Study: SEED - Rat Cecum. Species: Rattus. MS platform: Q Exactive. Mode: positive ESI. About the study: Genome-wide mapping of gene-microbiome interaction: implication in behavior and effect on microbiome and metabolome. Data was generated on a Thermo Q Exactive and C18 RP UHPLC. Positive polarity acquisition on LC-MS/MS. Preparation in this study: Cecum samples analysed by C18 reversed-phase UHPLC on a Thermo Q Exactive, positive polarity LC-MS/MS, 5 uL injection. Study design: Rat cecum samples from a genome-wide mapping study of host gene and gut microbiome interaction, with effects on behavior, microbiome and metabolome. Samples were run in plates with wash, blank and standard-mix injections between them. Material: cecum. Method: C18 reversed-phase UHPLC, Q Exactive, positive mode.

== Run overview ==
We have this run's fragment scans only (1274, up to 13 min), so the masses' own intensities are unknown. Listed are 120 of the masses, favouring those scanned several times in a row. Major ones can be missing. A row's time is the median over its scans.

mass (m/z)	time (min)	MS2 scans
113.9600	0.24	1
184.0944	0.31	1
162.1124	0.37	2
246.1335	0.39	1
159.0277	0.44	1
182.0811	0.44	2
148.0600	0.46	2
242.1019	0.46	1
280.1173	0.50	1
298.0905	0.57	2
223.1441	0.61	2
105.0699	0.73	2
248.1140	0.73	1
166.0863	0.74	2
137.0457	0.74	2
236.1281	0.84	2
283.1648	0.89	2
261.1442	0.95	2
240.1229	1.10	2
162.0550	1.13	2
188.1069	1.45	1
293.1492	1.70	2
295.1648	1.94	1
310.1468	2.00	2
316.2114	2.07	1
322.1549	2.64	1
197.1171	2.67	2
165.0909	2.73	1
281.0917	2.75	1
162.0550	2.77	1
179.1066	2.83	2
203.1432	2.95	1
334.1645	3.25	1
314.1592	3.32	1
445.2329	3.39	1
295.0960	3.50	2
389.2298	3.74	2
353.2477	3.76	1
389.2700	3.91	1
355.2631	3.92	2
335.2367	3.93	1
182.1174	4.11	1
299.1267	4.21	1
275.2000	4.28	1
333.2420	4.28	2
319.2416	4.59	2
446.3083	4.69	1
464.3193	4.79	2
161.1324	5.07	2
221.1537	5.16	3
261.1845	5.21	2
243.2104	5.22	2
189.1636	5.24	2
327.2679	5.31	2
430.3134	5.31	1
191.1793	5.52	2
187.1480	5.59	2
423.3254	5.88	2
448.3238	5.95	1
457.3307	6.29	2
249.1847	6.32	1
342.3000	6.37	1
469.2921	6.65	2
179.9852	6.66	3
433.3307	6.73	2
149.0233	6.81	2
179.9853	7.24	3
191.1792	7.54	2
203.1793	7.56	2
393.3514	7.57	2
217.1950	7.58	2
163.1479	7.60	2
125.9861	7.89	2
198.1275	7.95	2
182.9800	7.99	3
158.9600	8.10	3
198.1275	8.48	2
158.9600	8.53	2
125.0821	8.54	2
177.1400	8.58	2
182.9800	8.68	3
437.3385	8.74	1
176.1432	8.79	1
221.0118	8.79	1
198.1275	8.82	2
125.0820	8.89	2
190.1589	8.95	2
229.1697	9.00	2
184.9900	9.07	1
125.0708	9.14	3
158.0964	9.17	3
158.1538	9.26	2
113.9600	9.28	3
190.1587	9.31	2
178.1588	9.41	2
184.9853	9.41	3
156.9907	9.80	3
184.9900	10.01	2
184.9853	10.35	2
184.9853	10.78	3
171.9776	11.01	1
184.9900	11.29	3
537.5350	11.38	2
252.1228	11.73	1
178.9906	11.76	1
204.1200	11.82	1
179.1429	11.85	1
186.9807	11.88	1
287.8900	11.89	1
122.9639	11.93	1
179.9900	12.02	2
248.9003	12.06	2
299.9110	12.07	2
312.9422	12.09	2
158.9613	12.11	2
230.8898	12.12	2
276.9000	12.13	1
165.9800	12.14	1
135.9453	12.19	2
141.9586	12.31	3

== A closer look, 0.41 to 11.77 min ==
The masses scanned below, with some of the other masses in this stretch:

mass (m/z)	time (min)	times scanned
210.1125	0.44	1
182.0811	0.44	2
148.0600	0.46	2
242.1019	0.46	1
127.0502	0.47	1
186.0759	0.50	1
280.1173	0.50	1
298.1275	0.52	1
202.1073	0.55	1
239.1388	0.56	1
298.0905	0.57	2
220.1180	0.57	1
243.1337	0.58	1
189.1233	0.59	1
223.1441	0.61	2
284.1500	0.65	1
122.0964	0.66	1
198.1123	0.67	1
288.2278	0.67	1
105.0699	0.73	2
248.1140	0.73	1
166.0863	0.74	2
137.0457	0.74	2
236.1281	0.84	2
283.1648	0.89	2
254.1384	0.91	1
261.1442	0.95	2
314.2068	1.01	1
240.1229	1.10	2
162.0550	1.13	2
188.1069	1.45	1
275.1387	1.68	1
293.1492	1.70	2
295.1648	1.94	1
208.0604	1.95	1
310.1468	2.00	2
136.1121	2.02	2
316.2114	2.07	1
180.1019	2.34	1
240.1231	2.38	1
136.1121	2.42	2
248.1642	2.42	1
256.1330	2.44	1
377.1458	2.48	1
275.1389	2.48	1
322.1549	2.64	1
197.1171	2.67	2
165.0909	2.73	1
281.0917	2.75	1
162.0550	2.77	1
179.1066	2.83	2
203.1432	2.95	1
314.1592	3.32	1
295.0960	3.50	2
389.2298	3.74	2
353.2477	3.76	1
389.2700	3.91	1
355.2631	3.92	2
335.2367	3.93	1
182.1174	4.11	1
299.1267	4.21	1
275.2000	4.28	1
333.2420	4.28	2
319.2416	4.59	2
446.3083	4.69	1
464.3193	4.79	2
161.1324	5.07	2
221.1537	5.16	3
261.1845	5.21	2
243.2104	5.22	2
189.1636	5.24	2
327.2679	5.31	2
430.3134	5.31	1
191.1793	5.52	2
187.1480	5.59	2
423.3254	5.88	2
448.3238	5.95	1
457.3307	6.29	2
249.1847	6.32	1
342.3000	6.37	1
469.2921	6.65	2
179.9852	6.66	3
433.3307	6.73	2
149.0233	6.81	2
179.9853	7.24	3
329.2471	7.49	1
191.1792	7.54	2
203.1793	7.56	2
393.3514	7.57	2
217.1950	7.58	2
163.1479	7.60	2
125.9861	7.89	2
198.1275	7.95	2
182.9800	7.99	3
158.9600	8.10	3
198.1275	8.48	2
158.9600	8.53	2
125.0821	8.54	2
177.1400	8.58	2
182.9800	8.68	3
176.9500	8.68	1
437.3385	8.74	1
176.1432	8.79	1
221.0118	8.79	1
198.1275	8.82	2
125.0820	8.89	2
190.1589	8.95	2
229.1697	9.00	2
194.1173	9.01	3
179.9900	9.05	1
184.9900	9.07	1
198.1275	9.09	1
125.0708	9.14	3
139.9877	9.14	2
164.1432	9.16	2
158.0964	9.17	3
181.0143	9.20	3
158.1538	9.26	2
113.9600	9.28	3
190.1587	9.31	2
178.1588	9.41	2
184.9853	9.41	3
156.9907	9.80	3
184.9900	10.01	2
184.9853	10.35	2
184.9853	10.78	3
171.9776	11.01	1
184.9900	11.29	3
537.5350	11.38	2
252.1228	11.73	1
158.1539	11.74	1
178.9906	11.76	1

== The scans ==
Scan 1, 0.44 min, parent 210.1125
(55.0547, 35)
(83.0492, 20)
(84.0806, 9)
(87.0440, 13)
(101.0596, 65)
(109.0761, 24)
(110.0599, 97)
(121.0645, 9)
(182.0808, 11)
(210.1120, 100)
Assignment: Composition C11H16NO3+; not identified further. Estimated probability 0.99.
Peak assignments: 210.1120 = C11H16NO3+ (precursor) | 182.0808 = C9H12NO3+ (C2H4 lost) | 121.0645 = C8H9O+ (C3H7NO2 lost) | 110.0599 = C6H8NO+ (C5H8O2 lost) | 101.0596 = C5H9O2+ (C6H7NO lost) | 87.0440 = C4H7O2+ (C7H9NO lost) | 84.0806 = C5H10N+ (C6H6O3 lost) | 83.0492 = C5H7O+ (C6H9NO2 lost) | 55.0547 = C4H7+ (C7H9NO3 lost)

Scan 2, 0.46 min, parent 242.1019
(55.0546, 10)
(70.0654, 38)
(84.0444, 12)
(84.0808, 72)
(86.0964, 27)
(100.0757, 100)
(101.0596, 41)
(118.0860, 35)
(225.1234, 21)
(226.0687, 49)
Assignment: Composition C11H16NO5+; not identified further. Estimated probability 0.93. Class: Carboxylic acids and derivatives.
Possible structures for C11H15NO5 [M+H]+ (probability): O=C(O)CC=CCC(=O)N1CCCC1C(=O)O (in silico) (0.09) | 2-[[(2E,4E)-hexa-2,4-dienoyl]amino]pentanedioic acid, CC=CC=CC(=O)NC(CCC(=O)O)C(=O)O (0.06) | something else (0.85)
Peak assignments: 118.0860 = C5H12NO2+ (C6H4O3 lost) | 101.0596 = C5H9O2+ (C6H7NO3 lost) | 100.0757 = C5H10NO+ (C6H6O4 lost) | 86.0964 = C5H12N+ (C6H4O5 lost) | 84.0808 = C5H10N+ (C6H6O5 lost) | 84.0444 = C4H6NO+ (C7H10O4 lost) | 70.0654 = C4H8N+ (C7H8O5 lost) | 55.0546 = C4H7+ (C7H9NO5 lost)

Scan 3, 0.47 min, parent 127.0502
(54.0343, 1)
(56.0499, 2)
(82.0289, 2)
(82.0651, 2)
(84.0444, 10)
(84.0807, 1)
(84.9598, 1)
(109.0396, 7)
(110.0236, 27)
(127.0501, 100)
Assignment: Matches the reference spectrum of Thymine. Formula C5H6N2O2, ion [M+H]+, structure Cc1c[nH]c(=O)[nH]c1=O.
Peak assignments: 127.0501 = C5H7N2O2+ (precursor) | 110.0236 = C5H4NO2+ (NH3 lost) | 109.0396 = C5H5N2O+ (H2O lost) | 84.0444 = C4H6NO+ (HNCO lost) | 82.0289 = C4H4NO+ (CH3NO lost) | 56.0499 = C3H6N+ (C2HNO2 lost) | 54.0343 = C3H4N+ (C2H3NO2 lost)

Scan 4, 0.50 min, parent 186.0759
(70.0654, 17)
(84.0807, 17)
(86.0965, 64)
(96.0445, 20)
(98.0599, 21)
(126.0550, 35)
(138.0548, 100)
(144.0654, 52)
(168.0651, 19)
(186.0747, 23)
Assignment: Composition C8H12NO4+; not identified further. Estimated probability 1.00.
Peak assignments: 186.0747 = C8H12NO4+ (precursor) | 168.0651 = C8H10NO3+ (H2O lost) | 144.0654 = C6H10NO3+ (C2H2O lost) | 138.0548 = C7H8NO2+ (CH4O2 lost) | 126.0550 = C6H8NO2+ (C2H4O2 lost) | 98.0599 = C5H8NO+ (C3H4O3 lost) | 96.0445 = C5H6NO+ (C3H6O3 lost) | 86.0965 = C5H12N+ (C3O4 lost) | 84.0807 = C5H10N+ (C3H2O4 lost) | 70.0654 = C4H8N+ (C4H4O4 lost)

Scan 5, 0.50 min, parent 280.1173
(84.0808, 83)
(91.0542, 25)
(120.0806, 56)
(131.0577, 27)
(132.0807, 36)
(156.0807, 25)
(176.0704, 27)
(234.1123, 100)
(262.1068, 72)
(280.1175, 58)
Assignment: Composition C14H18NO5+; not identified further. Estimated probability 0.99.
Peak assignments: 280.1175 = C14H18NO5+ (precursor) | 262.1068 = C14H16NO4+ (H2O lost) | 234.1123 = C13H16NO3+ (CH2O2 lost) | 176.0704 = C10H10NO2+ (C4H8O3 lost) | 156.0807 = C11H10N+ (C3H8O5 lost) | 132.0807 = C9H10N+ (C5H8O5 lost) | 120.0806 = C8H10N+ (C6H8O5 lost) | 91.0542 = C7H7+ (C7H11NO5 lost) | 84.0808 = C5H10N+ (C9H8O5 lost)

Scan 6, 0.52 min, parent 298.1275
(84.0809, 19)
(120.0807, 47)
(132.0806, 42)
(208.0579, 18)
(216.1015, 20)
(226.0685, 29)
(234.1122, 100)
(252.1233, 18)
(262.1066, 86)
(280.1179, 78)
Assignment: Ion C14H20NO6+, likely [M+H]+ of C14H19NO6; structure open. Estimated probability 0.94. Class: Carboxylic acids and derivatives.
Possible structures for C14H19NO6 [M+H]+ (probability): O=C(O)C(Cc1ccccc1)NCC1(O)OCC(O)C1O (0.24) | O=C(O)C(Cc1ccccc1)NCC(=O)C(O)C(O)CO (0.19) | something else (0.57)
Peak assignments: 280.1179 = C14H18NO5+ (H2O lost) | 262.1066 = C14H16NO4+ (2 H2O lost) | 252.1233 = C13H18NO4+ (CH2O2 lost) | 234.1122 = C13H16NO3+ (CH2O2 + H2O lost) | 216.1015 = C13H14NO2+ | 132.0806 = C9H10N+ (C5H10O6 lost) | 120.0807 = C8H10N+ (C6H10O6 lost) | 84.0809 = C5H10N+

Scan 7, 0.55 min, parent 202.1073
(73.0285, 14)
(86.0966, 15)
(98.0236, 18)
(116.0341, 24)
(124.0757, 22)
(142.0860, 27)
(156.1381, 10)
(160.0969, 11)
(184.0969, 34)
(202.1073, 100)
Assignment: Composition C9H16NO4+; not identified further. Estimated probability 1.00. Class: Organooxygen compounds.
Peak assignments: 202.1073 = C9H16NO4+ (precursor) | 184.0969 = C9H14NO3+ (H2O lost) | 160.0969 = C7H14NO3+ (C2H2O lost) | 142.0860 = C7H12NO2+ (C2H4O2 lost) | 124.0757 = C7H10NO+ (C2H6O3 lost) | 116.0341 = C4H6NO3+ (C5H10O lost) | 98.0236 = C4H4NO2+ (C5H12O2 lost) | 86.0966 = C5H12N+ (C4H4O4 lost) | 73.0285 = C3H5O2+ (C6H11NO2 lost)

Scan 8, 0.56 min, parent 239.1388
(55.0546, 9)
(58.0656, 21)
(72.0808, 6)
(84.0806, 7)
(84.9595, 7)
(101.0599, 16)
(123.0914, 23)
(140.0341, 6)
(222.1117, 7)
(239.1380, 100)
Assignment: Composition C12H19N2O3+; not identified further. Estimated probability 0.91.
Peak assignments: 239.1380 = C12H19N2O3+ (precursor) | 222.1117 = C12H16NO3+ (NH3 lost) | 140.0341 = C6H6NO3+ (C6H13N lost) | 123.0914 = C7H11N2+ (C5H8O3 lost) | 101.0599 = C5H9O2+ (C7H10N2O lost) | 84.0806 = C5H10N+ (C7H9NO3 lost) | 72.0808 = C4H10N+ (C8H9NO3 lost) | 58.0656 = C3H8N+ (C9H11NO3 lost) | 55.0546 = C4H7+ (C8H12N2O3 lost)

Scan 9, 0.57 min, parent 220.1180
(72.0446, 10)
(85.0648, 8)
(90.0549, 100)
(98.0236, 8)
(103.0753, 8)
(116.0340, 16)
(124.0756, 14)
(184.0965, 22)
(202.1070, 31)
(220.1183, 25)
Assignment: Level 2: pantothenic acid | C9H17NO5 | [M+H]+ | CC(C)(CO)C(O)C(=O)NCCC(=O)O. (Organooxygen compounds).
Peak assignments: 220.1183 = C9H18NO5+ (precursor) | 202.1070 = C9H16NO4+ (H2O lost) | 184.0965 = C9H14NO3+ (2 H2O lost) | 124.0756 = C7H10NO+ | 116.0340 = C4H6NO3+ (*C(=O)NCCC(=O)O) | 103.0753 = C5H11O2+ (*C(O)C(C)(C)CO) | 98.0236 = C4H4NO2+ | 90.0549 = C3H8NO2+ (C6H10O3 lost) | 85.0648 = C5H9O+ (C4H9NO4 lost) | 72.0446 = C3H6NO+ (C6H12O4 lost)

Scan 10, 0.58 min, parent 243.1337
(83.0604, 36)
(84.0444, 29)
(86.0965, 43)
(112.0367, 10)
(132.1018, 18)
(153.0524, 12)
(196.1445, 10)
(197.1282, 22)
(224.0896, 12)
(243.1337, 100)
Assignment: Composition C11H19N2O4+; not identified further. Estimated probability 1.00.
Peak assignments: 243.1337 = C11H19N2O4+ (precursor) | 197.1282 = C10H17N2O2+ (CH2O2 lost) | 132.1018 = C6H14NO2+ (C5H5NO2 lost) | 86.0965 = C5H12N+ (C6H7NO4 lost) | 84.0444 = C4H6NO+ (C7H13NO3 lost) | 83.0604 = C4H7N2+ (C7H12O4 lost)

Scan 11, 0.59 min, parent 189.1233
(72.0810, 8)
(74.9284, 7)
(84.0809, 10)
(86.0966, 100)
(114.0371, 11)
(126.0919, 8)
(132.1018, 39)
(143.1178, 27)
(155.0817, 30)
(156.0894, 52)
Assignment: Ion C8H17N2O3+, likely [M+H]+ of C8H16N2O3; structure open. Estimated probability 0.94. Class: Carboxylic acids and derivatives.
Possible structures for C8H16N2O3 [M+H]+ (probability): Gly-Ile, CCC(C)C(NC(=O)CN)C(=O)O (0.15) | Gly-Leu, CC(C)CC(NC(=O)CN)C(=O)O (0.12) | something else (0.73)
Peak assignments: 155.0817 = C7H11N2O2+ | 143.1178 = C7H15N2O+ (CH2O2 lost) | 132.1018 = C6H14NO2+ (C2H3NO lost) | 126.0919 = C7H12NO+ (CH5NO2 lost) | 86.0966 = C5H12N+ (C3H5NO3 lost) | 84.0809 = C5H10N+ (C3H7NO3 lost) | 72.0810 = C4H10N+ (C4H7NO3 lost)

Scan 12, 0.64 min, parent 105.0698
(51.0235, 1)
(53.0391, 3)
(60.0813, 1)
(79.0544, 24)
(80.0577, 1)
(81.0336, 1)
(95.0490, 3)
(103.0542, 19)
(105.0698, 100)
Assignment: Composition C8H9+; not identified further. May be an in-source fragment. Estimated probability 1.00.
Peak assignments: 105.0698 = C8H9+ (precursor) | 79.0544 = C6H7+ (C2H2 lost) | 53.0391 = C4H5+ (C4H4 lost)

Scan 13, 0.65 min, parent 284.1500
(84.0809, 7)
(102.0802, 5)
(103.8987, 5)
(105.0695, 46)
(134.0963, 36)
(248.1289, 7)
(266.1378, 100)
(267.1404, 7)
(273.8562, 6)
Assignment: Ion C14H22NO5+, likely [M+H]+ of C14H21NO5; structure open. Estimated probability 0.98.
Possible structures for C14H21NO5 [M+H]+ (probability): 3,4,5,6-tetrahydroxy-2-(2-phenylethylamino)hexanal, O=CC(NCCc1ccccc1)C(O)C(O)C(O)CO (0.14) | OCC1OC(O)(CNCCc2ccccc2)C(O)C1O (in silico) (0.05) | OC1COC(O)(CNCCc2ccccc2)C(O)C1O (in silico) (0.05) | OCC1(O)OC(CNCCc2ccccc2)C(O)C1O (0.03) | something else (0.73)
Peak assignments: 266.1378 = C14H20NO4+ (H2O lost) | 248.1289 = C14H18NO3+ (2 H2O lost) | 134.0963 = C9H12N+ (C5H10O5 lost) | 105.0695 = C8H9+ (C6H13NO5 lost) | 84.0809 = C5H10N+

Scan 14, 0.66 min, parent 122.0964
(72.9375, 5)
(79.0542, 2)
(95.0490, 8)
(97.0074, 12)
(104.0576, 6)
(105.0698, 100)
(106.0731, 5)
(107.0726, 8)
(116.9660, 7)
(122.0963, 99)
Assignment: Composition C8H12N+; not identified further. Estimated probability 1.00. Class: Benzene and substituted derivatives. May be an in-source fragment.
Peak assignments: 122.0963 = C8H12N+ (precursor) | 105.0698 = C8H9+ (NH3 lost)

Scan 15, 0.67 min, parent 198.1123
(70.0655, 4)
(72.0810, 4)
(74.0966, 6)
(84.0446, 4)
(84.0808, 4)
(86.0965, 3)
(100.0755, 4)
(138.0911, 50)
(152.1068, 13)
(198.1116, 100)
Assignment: Composition C10H16NO3+; not identified further. Estimated probability 1.00.
Peak assignments: 198.1116 = C10H16NO3+ (precursor) | 152.1068 = C9H14NO+ (CH2O2 lost) | 138.0911 = C8H12NO+ (C2H4O2 lost) | 100.0755 = C5H10NO+ (C5H6O2 lost) | 86.0965 = C5H12N+ (C5H4O3 lost) | 84.0808 = C5H10N+ (C5H6O3 lost) | 84.0446 = C4H6NO+ (C6H10O2 lost) | 74.0966 = C4H12N+ (C6H4O3 lost) | 72.0810 = C4H10N+ (C6H6O3 lost) | 70.0655 = C4H8N+ (C6H8O3 lost)

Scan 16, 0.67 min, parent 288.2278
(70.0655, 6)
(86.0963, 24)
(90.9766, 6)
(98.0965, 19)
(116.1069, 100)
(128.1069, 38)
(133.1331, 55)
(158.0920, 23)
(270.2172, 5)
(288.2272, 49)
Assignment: Ion C14H30N3O3+, likely [M+H]+ of C14H29N3O3; structure open. Estimated probability 0.95. Class: Carboxylic acids and derivatives.
Peak assignments: 288.2272 = C14H30N3O3+ (precursor) | 270.2172 = C14H28N3O2+ (H2O lost) | 158.0920 = C6H12N3O2+ (C8H18O lost) | 133.1331 = C6H17N2O+ (C8H13NO2 lost) | 128.1069 = C7H14NO+ (C7H16N2O2 lost) | 116.1069 = C6H14NO+ (C8H16N2O2 lost) | 98.0965 = C6H12N+ (C8H18N2O3 lost) | 86.0963 = C5H12N+ | 70.0655 = C4H8N+

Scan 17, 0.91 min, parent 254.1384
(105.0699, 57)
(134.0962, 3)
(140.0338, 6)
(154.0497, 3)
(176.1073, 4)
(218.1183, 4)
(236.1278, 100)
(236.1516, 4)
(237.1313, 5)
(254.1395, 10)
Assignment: Ion C13H20NO4+, likely [M+H]+ of C13H19NO4; structure open. Estimated probability 0.97. Class: Benzene and substituted derivatives.
Peak assignments: 254.1395 = C13H20NO4+ (precursor) | 236.1278 = C13H18NO3+ (H2O lost) | 140.0338 = C6H6NO3+ (C7H14O lost) | 105.0699 = C8H9+ (C5H11NO4 lost)

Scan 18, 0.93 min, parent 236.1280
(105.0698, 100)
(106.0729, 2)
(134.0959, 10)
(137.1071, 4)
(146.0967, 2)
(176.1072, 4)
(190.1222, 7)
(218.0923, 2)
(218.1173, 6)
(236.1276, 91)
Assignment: Appears at about the same time as scan 17, and the two masses fit one molecule, C13H19NO4, as [M+H]+ there and [M+H-H2O]+ here. So this ion is probably C13H18NO3+.
Peak assignments: 236.1276 = C13H18NO3+ (precursor) | 218.1173 = C13H16NO2+ (H2O lost) | 190.1222 = C12H16NO+ (CH2O2 lost) | 176.1072 = C11H14NO+ (C2H4O2 lost) | 134.0959 = C9H12N+ (C4H6O3 lost) | 105.0698 = C8H9+ (C5H9NO3 lost)

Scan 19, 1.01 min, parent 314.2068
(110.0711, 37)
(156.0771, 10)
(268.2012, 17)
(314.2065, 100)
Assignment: Composition C15H28N3O4+; not identified further. Estimated probability 0.91.
Peak assignments: 314.2065 = C15H28N3O4+ (precursor) | 268.2012 = C14H26N3O2+ (CH2O2 lost) | 156.0771 = C6H10N3O2+ (C9H18O2 lost) | 110.0711 = C5H8N3+

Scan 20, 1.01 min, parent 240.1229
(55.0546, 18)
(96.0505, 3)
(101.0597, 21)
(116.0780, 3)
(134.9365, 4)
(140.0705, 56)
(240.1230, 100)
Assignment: Composition C12H18NO4+; not identified further. Estimated probability 0.99.
Possible structures for C12H17NO4 [M+H]+ (probability): CCc1c(O)c(=O)ccn1CCCCC(=O)O (in silico) (0.17) | something else (0.83)
Peak assignments: 240.1230 = C12H18NO4+ (precursor) | 140.0705 = C7H10NO2+ (C5H8O2 lost) | 101.0597 = C5H9O2+ (C7H9NO2 lost) | 55.0546 = C4H7+ (C8H11NO4 lost)

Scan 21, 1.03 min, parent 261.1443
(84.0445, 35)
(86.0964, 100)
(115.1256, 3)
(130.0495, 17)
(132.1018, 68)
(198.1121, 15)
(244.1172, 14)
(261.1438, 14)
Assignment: Level 2: gamma-Glutamylleucine | C11H20N2O5 | [M+H]+ | CC(C)CC(N=C(O)CCC(N)C(=O)O)C(=O)O Regioisomers cannot be ruled out by MS2. (Organic acids and derivatives > Carboxylic acids and derivatives).
Peak assignments: 261.1438 = C11H21N2O5+ (precursor) | 244.1172 = C11H18NO5+ (NH3 lost) | 198.1121 = C10H16NO3+ (CH5NO2 lost) | 132.1018 = C6H14NO2+ (C5H7NO3 lost) | 130.0495 = C5H8NO3+ (C6H13NO2 lost) | 86.0964 = C5H12N+ (C6H9NO5 lost) | 84.0445 = C4H6NO+ (C7H15NO4 lost)

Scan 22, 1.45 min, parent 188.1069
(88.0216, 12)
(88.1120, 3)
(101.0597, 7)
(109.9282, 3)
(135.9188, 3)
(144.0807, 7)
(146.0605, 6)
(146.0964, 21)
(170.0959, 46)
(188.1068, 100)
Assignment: Composition C12H14NO+; not identified further. Estimated probability 1.00.
Peak assignments: 188.1068 = C12H14NO+ (precursor) | 170.0959 = C12H12N+ (H2O lost) | 146.0964 = C10H12N+ (C2H2O lost) | 146.0605 = C9H8NO+ (C3H6 lost) | 144.0807 = C10H10N+ (C2H4O lost)

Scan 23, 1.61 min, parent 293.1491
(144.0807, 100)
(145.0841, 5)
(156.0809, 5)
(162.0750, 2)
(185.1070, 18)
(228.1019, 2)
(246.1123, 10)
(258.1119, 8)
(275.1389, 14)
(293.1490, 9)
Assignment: Ion C15H21N2O4+, likely [M+H]+ of C15H20N2O4; structure open. Estimated probability 0.81.
Possible structures for C15H20N2O4 [M+H]+ (probability): 2-[2-(1H-indol-3-yl)ethylamino]oxane-3,4,5-triol, OC1COC(NCCc2c[nH]c3ccccc23)C(O)C1O (0.08) | OCC(O)C(O)C(O)C1NCCc2c1[nH]c1ccccc21 (in silico) (0.08) | something else (0.84)
Peak assignments: 293.1490 = C15H21N2O4+ (precursor) | 275.1389 = C15H19N2O3+ (H2O lost) | 258.1119 = C15H16NO3+ (H2O + NH3 lost) | 246.1123 = C14H16NO3+ (CH5NO lost) | 185.1070 = C12H13N2+ (C3H8O4 lost) | 156.0809 = C11H10N+ (C4H11NO4 lost) | 144.0807 = C10H10N+ (C5H11NO4 lost)

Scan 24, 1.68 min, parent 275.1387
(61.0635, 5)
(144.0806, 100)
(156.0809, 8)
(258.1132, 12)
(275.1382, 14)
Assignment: Comes out with scan 23, and the two masses fit one molecule, C15H20N2O4, as [M+H]+ there and [M+H-H2O]+ here. The ion is then C15H19N2O3+.
Peak assignments: 275.1382 = C15H19N2O3+ (precursor) | 258.1132 = C15H16NO3+ (NH3 lost) | 156.0809 = C11H10N+ (C4H9NO3 lost) | 144.0806 = C10H10N+ (C5H9NO3 lost)

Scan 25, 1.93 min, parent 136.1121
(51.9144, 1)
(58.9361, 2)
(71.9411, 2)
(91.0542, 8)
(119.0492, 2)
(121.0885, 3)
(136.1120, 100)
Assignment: Composition C9H14N+; not identified further. Estimated probability 1.00.
Peak assignments: 136.1120 = C9H14N+ (precursor) | 121.0885 = C8H11N+• | 91.0542 = C7H7+ (C2H7N lost)

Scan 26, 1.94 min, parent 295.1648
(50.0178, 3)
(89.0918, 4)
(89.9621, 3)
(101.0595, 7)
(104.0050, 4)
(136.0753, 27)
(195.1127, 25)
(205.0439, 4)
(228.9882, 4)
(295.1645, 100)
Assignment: Composition C15H23N2O4+; not identified further. Estimated probability 0.99.
Peak assignments: 295.1645 = C15H23N2O4+ (precursor) | 195.1127 = C10H15N2O2+ (C5H8O2 lost) | 136.0753 = C8H10NO+ (C7H13NO3 lost) | 101.0595 = C5H9O2+ (C10H14N2O2 lost)

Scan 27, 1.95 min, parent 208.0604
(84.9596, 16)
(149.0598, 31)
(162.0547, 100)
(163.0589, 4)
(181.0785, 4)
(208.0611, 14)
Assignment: Ion C10H10NO4+, likely [M+H]+ of C10H9NO4; structure open. Estimated probability 0.91.
Peak assignments: 208.0611 = C10H10NO4+ (precursor) | 162.0547 = C9H8NO2+ (CH2O2 lost) | 149.0598 = C9H9O2+ (CHNO2 lost)

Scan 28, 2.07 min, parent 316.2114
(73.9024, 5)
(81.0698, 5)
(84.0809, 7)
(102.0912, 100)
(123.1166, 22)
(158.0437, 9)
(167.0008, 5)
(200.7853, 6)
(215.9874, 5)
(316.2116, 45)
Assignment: Ion C16H30NO5+, likely [M+H]+ of C16H29NO5; structure open. Estimated probability 0.93. Class: Fatty Acyls.
Possible structures for C16H29NO5 [M+H]+ (probability): COC(=O)CCC(=O)OCCN1C(C)(C)CC(O)CC1(C)C (0.10) | CC1(C)CC(OC(=O)CCCC(=O)O)CC(C)(C)N1CCO (in silico) (0.04) | COC(=O)CCC(=O)OC1CC(C)(C)N(CCO)C(C)(C)C1 (in silico) (0.04) | something else (0.82)
Peak assignments: 316.2116 = C16H30NO5+ (precursor) | 158.0437 = C6H8NO4+ (C10H22O lost) | 123.1166 = C9H15+ (C7H15NO5 lost) | 102.0912 = C5H12NO+ | 84.0809 = C5H10N+ | 81.0698 = C6H9+

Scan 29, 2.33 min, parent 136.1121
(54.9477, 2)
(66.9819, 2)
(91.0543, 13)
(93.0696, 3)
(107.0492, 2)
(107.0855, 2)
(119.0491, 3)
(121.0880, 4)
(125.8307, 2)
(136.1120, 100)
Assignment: Composition C9H14N+; not identified further. Estimated probability 1.00.
Peak assignments: 136.1120 = C9H14N+ (precursor) | 121.0880 = C8H11N+• | 107.0855 = C8H11+ (CH3N lost) | 93.0696 = C7H9+ (C2H5N lost) | 91.0543 = C7H7+ (C2H7N lost)

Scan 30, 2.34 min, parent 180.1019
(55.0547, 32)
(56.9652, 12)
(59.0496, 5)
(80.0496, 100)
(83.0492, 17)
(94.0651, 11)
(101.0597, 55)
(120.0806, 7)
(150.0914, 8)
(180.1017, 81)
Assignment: Composition C10H14NO2+; not identified further. Estimated probability 1.00.
Possible structures for C10H14NO2 [M]+ (probability): carboxybutylpyridinium, O=C(O)CCCC[n+]1ccccc1 (0.29) | something else (0.71)
Peak assignments: 180.1017 = C10H14NO2+ (precursor) | 150.0914 = C9H12NO+ (CH2O lost) | 120.0806 = C8H10N+ (C2H4O2 lost) | 101.0597 = C5H9O2+ (C5H5N lost) | 94.0651 = C6H8N+ (C4H6O2 lost) | 83.0492 = C5H7O+ (C5H7NO lost) | 80.0496 = C5H6N+ (C5H8O2 lost) | 59.0496 = C3H7O+ (C7H7NO lost) | 55.0547 = C4H7+ (C6H7NO2 lost)

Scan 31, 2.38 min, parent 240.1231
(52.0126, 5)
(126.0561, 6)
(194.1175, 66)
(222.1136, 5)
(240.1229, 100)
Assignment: Ion C12H18NO4+, likely [M+H]+ of C12H17NO4; structure open. Estimated probability 0.99.
Peak assignments: 240.1229 = C12H18NO4+ (precursor) | 194.1175 = C11H16NO2+ (CH2O2 lost)

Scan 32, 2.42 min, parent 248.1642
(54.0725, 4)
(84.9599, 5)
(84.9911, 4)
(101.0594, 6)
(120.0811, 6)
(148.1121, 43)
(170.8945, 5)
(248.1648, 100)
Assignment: Composition C15H22NO2+; not identified further. Estimated probability 0.99.
Peak assignments: 248.1648 = C15H22NO2+ (precursor) | 148.1121 = C10H14N+ (C5H8O2 lost) | 120.0811 = C8H10N+ (C7H12O2 lost) | 101.0594 = C5H9O2+ (C10H13N lost)

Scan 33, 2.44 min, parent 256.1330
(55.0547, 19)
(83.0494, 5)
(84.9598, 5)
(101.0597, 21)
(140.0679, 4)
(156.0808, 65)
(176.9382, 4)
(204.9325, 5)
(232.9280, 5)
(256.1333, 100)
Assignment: Ion C16H18NO2+, likely [M]+ of C16H18NO2; structure open. Estimated probability 0.95. Class: Pyridines and derivatives.
Possible structures for C16H18NO2 [M]+ (probability): O=C(O)CCCC[n+]1ccc(-c2ccccc2)cc1 (in silico) (0.18) | O=C(O)CCCC[n+]1cccc(-c2ccccc2)c1 (in silico) (0.03) | something else (0.79)
Peak assignments: 256.1333 = C16H18NO2+ (precursor) | 156.0808 = C11H10N+ (C5H8O2 lost) | 101.0597 = C5H9O2+ (C11H9N lost) | 83.0494 = C5H7O+ (C11H11NO lost) | 55.0547 = C4H7+

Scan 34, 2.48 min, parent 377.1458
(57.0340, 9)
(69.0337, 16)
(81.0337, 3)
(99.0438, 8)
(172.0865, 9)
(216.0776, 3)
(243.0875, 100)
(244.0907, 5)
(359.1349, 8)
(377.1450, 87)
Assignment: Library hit: Riboflavin; C17H20N4O6; [M+H]+; Cc1cc2nc3c(=O)[nH]c(=O)nc-3n(CC(O)C(O)C(O)CO)c2cc1C. Compound class: Organoheterocyclic compounds > Pteridines and derivatives.
Peak assignments: 377.1450 = C17H21N4O6+ (precursor) | 359.1349 = C17H19N4O5+ (H2O lost) | 243.0875 = C12H11N4O2+ (*n1c2nc(=O)[nH]c(=O)c-2nc2cc(C)c(C)cc21) | 216.0776 = C11H10N3O2+ (C6H11NO4 lost) | 172.0865 = C10H10N3+ | 99.0438 = C5H7O2+ | 81.0337 = C5H5O+ | 69.0337 = C4H5O+ | 57.0340 = C3H5O+

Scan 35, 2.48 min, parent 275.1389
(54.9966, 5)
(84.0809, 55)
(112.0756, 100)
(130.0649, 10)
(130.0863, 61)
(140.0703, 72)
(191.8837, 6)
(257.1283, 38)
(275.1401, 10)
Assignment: Ion C15H19N2O3+, likely [M+H]+ of C15H18N2O3; structure open. Estimated probability 0.96.
Possible structures for C15H18N2O3 [M+H]+ (probability): O=C(O)CCCCNCC(=O)c1c[nH]c2ccccc12 (in silico) (0.10) | something else (0.90)
Peak assignments: 275.1401 = C15H19N2O3+ (precursor) | 257.1283 = C15H17N2O2+ (H2O lost) | 140.0703 = C7H10NO2+ (C8H9NO lost) | 130.0863 = C6H12NO2+ (C9H7NO lost) | 130.0649 = C9H8N+ (C6H11NO3 lost) | 112.0756 = C6H10NO+ (C9H9NO2 lost) | 84.0809 = C5H10N+ (C10H9NO3 lost)

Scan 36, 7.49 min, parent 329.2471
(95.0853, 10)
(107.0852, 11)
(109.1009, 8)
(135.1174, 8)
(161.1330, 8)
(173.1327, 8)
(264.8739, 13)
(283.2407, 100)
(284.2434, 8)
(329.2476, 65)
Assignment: Composition C22H33O2+; not identified further.

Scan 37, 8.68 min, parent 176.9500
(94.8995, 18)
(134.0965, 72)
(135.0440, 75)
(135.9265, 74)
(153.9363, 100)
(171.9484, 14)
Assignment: Likely inorganic or metal-containing ion. A better scan would help confirm this. Estimated probability 0.78.

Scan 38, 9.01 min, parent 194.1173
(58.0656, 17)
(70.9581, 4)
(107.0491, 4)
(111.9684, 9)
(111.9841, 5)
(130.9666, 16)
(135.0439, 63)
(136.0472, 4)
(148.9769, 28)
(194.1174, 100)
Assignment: Ion C11H16NO2+, likely [M]+ of C11H16NO2; structure open. Estimated probability 0.73.
Possible structures for C11H16NO2 [M]+ (probability): (4-carboxyphenyl)methyl-trimethylazanium, C[N+](C)(C)Cc1ccc(C(=O)O)cc1 (0.53) | something else (0.47)
Peak assignments: 194.1174 = C11H16NO2+ (precursor) | 135.0439 = C8H7O2+ (C3H9N lost) | 107.0491 = C7H7O+ (C4H9NO lost) | 58.0656 = C3H8N+ (C8H8O2 lost)

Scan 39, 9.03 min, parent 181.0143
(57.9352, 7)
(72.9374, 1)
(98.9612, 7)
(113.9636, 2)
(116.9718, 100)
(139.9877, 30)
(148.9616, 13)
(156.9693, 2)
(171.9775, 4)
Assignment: Likely inorganic or metal-containing ion. Estimated probability 0.80.

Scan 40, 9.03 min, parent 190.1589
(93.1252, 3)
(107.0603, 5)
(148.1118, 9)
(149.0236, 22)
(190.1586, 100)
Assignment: Composition C13H20N+; not identified further. A better scan would help confirm this.

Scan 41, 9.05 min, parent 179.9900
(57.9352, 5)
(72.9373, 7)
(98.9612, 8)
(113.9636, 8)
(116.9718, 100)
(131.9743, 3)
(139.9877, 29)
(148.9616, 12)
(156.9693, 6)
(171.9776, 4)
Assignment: Likely inorganic or metal-containing ion. Estimated probability 0.80.

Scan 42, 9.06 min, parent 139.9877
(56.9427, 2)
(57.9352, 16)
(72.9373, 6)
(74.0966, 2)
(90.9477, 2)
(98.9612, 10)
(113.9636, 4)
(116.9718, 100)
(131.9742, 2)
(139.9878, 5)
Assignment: Reads as nickel adduct ion (NiC4H6N2+). Estimated probability 0.60.

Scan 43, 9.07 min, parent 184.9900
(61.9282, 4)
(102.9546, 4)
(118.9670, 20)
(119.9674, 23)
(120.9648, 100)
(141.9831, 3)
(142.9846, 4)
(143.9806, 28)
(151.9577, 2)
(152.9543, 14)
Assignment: Likely inorganic or metal-containing ion. Estimated probability 0.80.

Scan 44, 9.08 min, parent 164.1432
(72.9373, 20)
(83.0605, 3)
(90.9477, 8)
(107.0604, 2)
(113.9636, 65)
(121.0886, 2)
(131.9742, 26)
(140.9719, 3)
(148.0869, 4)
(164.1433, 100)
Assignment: Likely inorganic or metal-containing ion. Estimated probability 0.80.

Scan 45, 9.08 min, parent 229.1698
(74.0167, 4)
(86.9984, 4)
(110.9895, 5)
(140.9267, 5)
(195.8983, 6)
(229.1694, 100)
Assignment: Tentative composition C15H21N2+. A better scan would help confirm this.

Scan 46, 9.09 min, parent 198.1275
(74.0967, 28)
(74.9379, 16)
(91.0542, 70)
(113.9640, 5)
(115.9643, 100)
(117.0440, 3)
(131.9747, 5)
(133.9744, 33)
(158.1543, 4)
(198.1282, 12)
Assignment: Composition C14H16N+; not identified further. Some main peaks are unassigned, so the spectrum may be mixed.

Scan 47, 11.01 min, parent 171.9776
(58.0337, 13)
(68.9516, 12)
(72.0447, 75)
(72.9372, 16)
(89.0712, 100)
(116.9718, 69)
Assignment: No formula scored well. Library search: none.

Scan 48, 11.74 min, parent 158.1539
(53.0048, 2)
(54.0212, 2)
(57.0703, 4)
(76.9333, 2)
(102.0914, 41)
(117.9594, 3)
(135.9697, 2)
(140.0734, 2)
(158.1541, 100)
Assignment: Ion C9H20NO+, likely [M+H]+ of C9H19NO; structure open. A better scan would help confirm this. Estimated probability 0.86.
Possible structures for C9H19NO [M+H]+ (probability): N,N-dibutylformamide, CCCCN(C=O)CCCC (0.31) | N-tert-butyl-2,2-dimethylpropanamide, CC(C)(C)NC(=O)C(C)(C)C (0.07) | something else (0.62)
Peak assignments: 158.1541 = C9H20NO+ (precursor) | 102.0914 = C5H12NO+ (C4H8 lost) | 57.0703 = C4H9+ (C5H11NO lost)

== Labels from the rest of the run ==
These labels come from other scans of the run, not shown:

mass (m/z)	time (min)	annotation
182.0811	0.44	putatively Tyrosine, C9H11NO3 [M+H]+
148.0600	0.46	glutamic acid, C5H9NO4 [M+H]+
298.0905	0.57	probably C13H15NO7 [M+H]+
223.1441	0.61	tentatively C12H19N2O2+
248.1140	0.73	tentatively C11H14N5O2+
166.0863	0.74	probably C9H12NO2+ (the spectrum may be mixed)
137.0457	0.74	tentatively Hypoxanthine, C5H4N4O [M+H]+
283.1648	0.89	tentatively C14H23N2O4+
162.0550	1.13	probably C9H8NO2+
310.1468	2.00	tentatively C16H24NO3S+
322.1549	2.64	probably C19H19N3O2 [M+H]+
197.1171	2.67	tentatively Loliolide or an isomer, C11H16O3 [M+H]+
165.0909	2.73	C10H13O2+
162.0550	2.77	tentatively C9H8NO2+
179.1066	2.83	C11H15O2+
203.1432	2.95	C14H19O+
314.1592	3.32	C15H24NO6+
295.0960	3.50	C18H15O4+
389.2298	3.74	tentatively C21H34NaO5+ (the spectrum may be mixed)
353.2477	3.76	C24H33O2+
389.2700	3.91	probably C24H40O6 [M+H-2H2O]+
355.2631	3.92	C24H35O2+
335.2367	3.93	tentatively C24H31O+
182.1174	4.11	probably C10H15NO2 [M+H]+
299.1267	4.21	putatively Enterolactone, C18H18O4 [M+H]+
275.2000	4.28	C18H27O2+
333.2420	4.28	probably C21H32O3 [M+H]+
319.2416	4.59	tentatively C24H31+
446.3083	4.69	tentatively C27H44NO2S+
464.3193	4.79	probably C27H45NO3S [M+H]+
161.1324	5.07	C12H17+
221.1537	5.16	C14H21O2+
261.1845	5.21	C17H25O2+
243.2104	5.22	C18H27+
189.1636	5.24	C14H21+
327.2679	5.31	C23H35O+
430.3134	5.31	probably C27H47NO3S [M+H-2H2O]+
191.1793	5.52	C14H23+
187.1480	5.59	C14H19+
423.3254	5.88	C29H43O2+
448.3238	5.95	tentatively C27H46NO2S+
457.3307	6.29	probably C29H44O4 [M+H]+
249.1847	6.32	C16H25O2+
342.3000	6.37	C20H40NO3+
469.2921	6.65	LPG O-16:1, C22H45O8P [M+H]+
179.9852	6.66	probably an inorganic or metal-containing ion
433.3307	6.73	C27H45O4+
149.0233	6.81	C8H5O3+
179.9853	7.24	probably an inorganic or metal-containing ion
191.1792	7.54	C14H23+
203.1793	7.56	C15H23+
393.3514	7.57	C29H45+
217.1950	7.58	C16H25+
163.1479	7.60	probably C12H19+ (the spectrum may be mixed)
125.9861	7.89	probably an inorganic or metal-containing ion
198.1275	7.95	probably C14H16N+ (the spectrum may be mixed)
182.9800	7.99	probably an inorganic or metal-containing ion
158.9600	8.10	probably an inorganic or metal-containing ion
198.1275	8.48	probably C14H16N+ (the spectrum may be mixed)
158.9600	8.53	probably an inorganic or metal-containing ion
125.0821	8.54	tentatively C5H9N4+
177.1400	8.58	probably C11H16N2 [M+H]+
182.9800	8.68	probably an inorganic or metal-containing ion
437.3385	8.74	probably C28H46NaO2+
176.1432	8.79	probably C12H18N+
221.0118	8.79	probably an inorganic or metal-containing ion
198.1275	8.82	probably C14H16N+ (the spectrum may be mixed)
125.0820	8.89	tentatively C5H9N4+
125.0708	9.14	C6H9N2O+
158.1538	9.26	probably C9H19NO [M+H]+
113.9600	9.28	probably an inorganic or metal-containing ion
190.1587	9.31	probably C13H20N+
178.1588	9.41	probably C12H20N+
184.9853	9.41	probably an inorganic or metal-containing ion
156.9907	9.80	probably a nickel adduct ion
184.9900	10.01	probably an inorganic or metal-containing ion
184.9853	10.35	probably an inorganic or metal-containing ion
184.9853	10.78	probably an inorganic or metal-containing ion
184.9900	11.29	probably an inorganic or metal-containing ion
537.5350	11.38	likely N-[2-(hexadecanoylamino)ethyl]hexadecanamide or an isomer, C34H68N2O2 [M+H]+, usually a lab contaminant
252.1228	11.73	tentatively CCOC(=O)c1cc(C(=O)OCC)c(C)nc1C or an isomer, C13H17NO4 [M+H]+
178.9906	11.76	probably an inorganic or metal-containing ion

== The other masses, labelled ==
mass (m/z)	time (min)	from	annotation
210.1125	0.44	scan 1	C11H16NO3+
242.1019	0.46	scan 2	C11H16NO5+
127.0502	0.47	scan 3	putatively Thymine, C5H6N2O2 [M+H]+
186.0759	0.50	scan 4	C8H12NO4+
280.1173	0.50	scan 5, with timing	probably [M+H-H2O]+ of the molecule that gives 298.1275 (C14H19NO6)
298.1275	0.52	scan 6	probably C14H19NO6 [M+H]+
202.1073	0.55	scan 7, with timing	probably [M+H-H2O]+ of the molecule that gives 220.1180 (putatively pantothenic acid)
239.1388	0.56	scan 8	C12H19N2O3+
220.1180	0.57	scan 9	putatively pantothenic acid, C9H17NO5 [M+H]+
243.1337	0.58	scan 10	C11H19N2O4+
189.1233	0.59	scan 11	probably C8H16N2O3 [M+H]+
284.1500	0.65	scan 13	probably C14H21NO5 [M+H]+
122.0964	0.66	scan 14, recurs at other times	C8H12N+ (perhaps background, or a peak's tail)
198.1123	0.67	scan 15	C10H16NO3+
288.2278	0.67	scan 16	probably C14H29N3O3 [M+H]+
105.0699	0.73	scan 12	C8H9+
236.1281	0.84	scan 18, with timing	probably [M+H-H2O]+ of the molecule that gives 254.1384 (C13H19NO4)
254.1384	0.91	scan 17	probably C13H19NO4 [M+H]+
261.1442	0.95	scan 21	putatively gamma-Glutamylleucine or an isomer, C11H20N2O5 [M+H]+
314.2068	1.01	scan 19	C15H28N3O4+
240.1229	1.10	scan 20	C12H18NO4+
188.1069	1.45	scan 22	C12H14NO+
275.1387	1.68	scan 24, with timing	probably [M+H-H2O]+ of the molecule that gives 293.1492 (C15H20N2O4)
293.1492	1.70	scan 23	probably C15H20N2O4 [M+H]+
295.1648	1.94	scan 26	C15H23N2O4+
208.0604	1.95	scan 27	probably C10H9NO4 [M+H]+
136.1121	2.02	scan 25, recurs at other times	C9H14N+ (perhaps background, or a peak's tail)
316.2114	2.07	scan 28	probably C16H29NO5 [M+H]+
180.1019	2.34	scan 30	C10H14NO2+
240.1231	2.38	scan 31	probably C12H17NO4 [M+H]+
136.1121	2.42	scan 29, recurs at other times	C9H14N+ (perhaps background, or a peak's tail)
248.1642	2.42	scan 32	C15H22NO2+
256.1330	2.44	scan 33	probably C16H18NO2 [M]+
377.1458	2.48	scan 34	putatively Riboflavin, C17H20N4O6 [M+H]+
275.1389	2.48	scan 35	probably C15H18N2O3 [M+H]+
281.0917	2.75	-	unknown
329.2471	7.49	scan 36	probably C22H33O2+
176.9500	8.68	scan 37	probably an inorganic or metal-containing ion
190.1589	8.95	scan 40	probably C13H20N+
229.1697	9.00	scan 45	tentatively C15H21N2+
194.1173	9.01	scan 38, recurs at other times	probably C11H16NO2 [M]+ (perhaps background, or a peak's tail)
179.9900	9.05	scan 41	probably an inorganic or metal-containing ion
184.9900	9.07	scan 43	probably an inorganic or metal-containing ion
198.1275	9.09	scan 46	probably C14H16N+ (the spectrum may be mixed)
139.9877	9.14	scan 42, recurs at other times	probably a nickel adduct ion (perhaps background, or a peak's tail)
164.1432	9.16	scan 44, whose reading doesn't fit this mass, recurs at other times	unknown (perhaps background, or a peak's tail)
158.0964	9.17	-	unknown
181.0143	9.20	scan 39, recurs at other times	probably an inorganic or metal-containing ion (perhaps background, or a peak's tail)
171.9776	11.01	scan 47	unknown
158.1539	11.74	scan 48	probably C9H19NO [M+H]+

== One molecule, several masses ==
- At 0.52 min, 2 masses probably come from one molecule, C14H19NO6: 298.1275 [M+H]+ and 280.1173 [M+H-H2O]+.
- At 0.57 min, 2 masses probably come from one molecule, putatively pantothenic acid (C9H17NO5): 220.1180 [M+H]+ and 202.1073 [M+H-H2O]+.
- At 0.91 min, 2 masses probably come from one molecule, C13H19NO4: 254.1384 [M+H]+ and 236.1281 [M+H-H2O]+.
- At 1.70 min, 2 masses probably come from one molecule, C15H20N2O4: 293.1492 [M+H]+ and 275.1387 [M+H-H2O]+.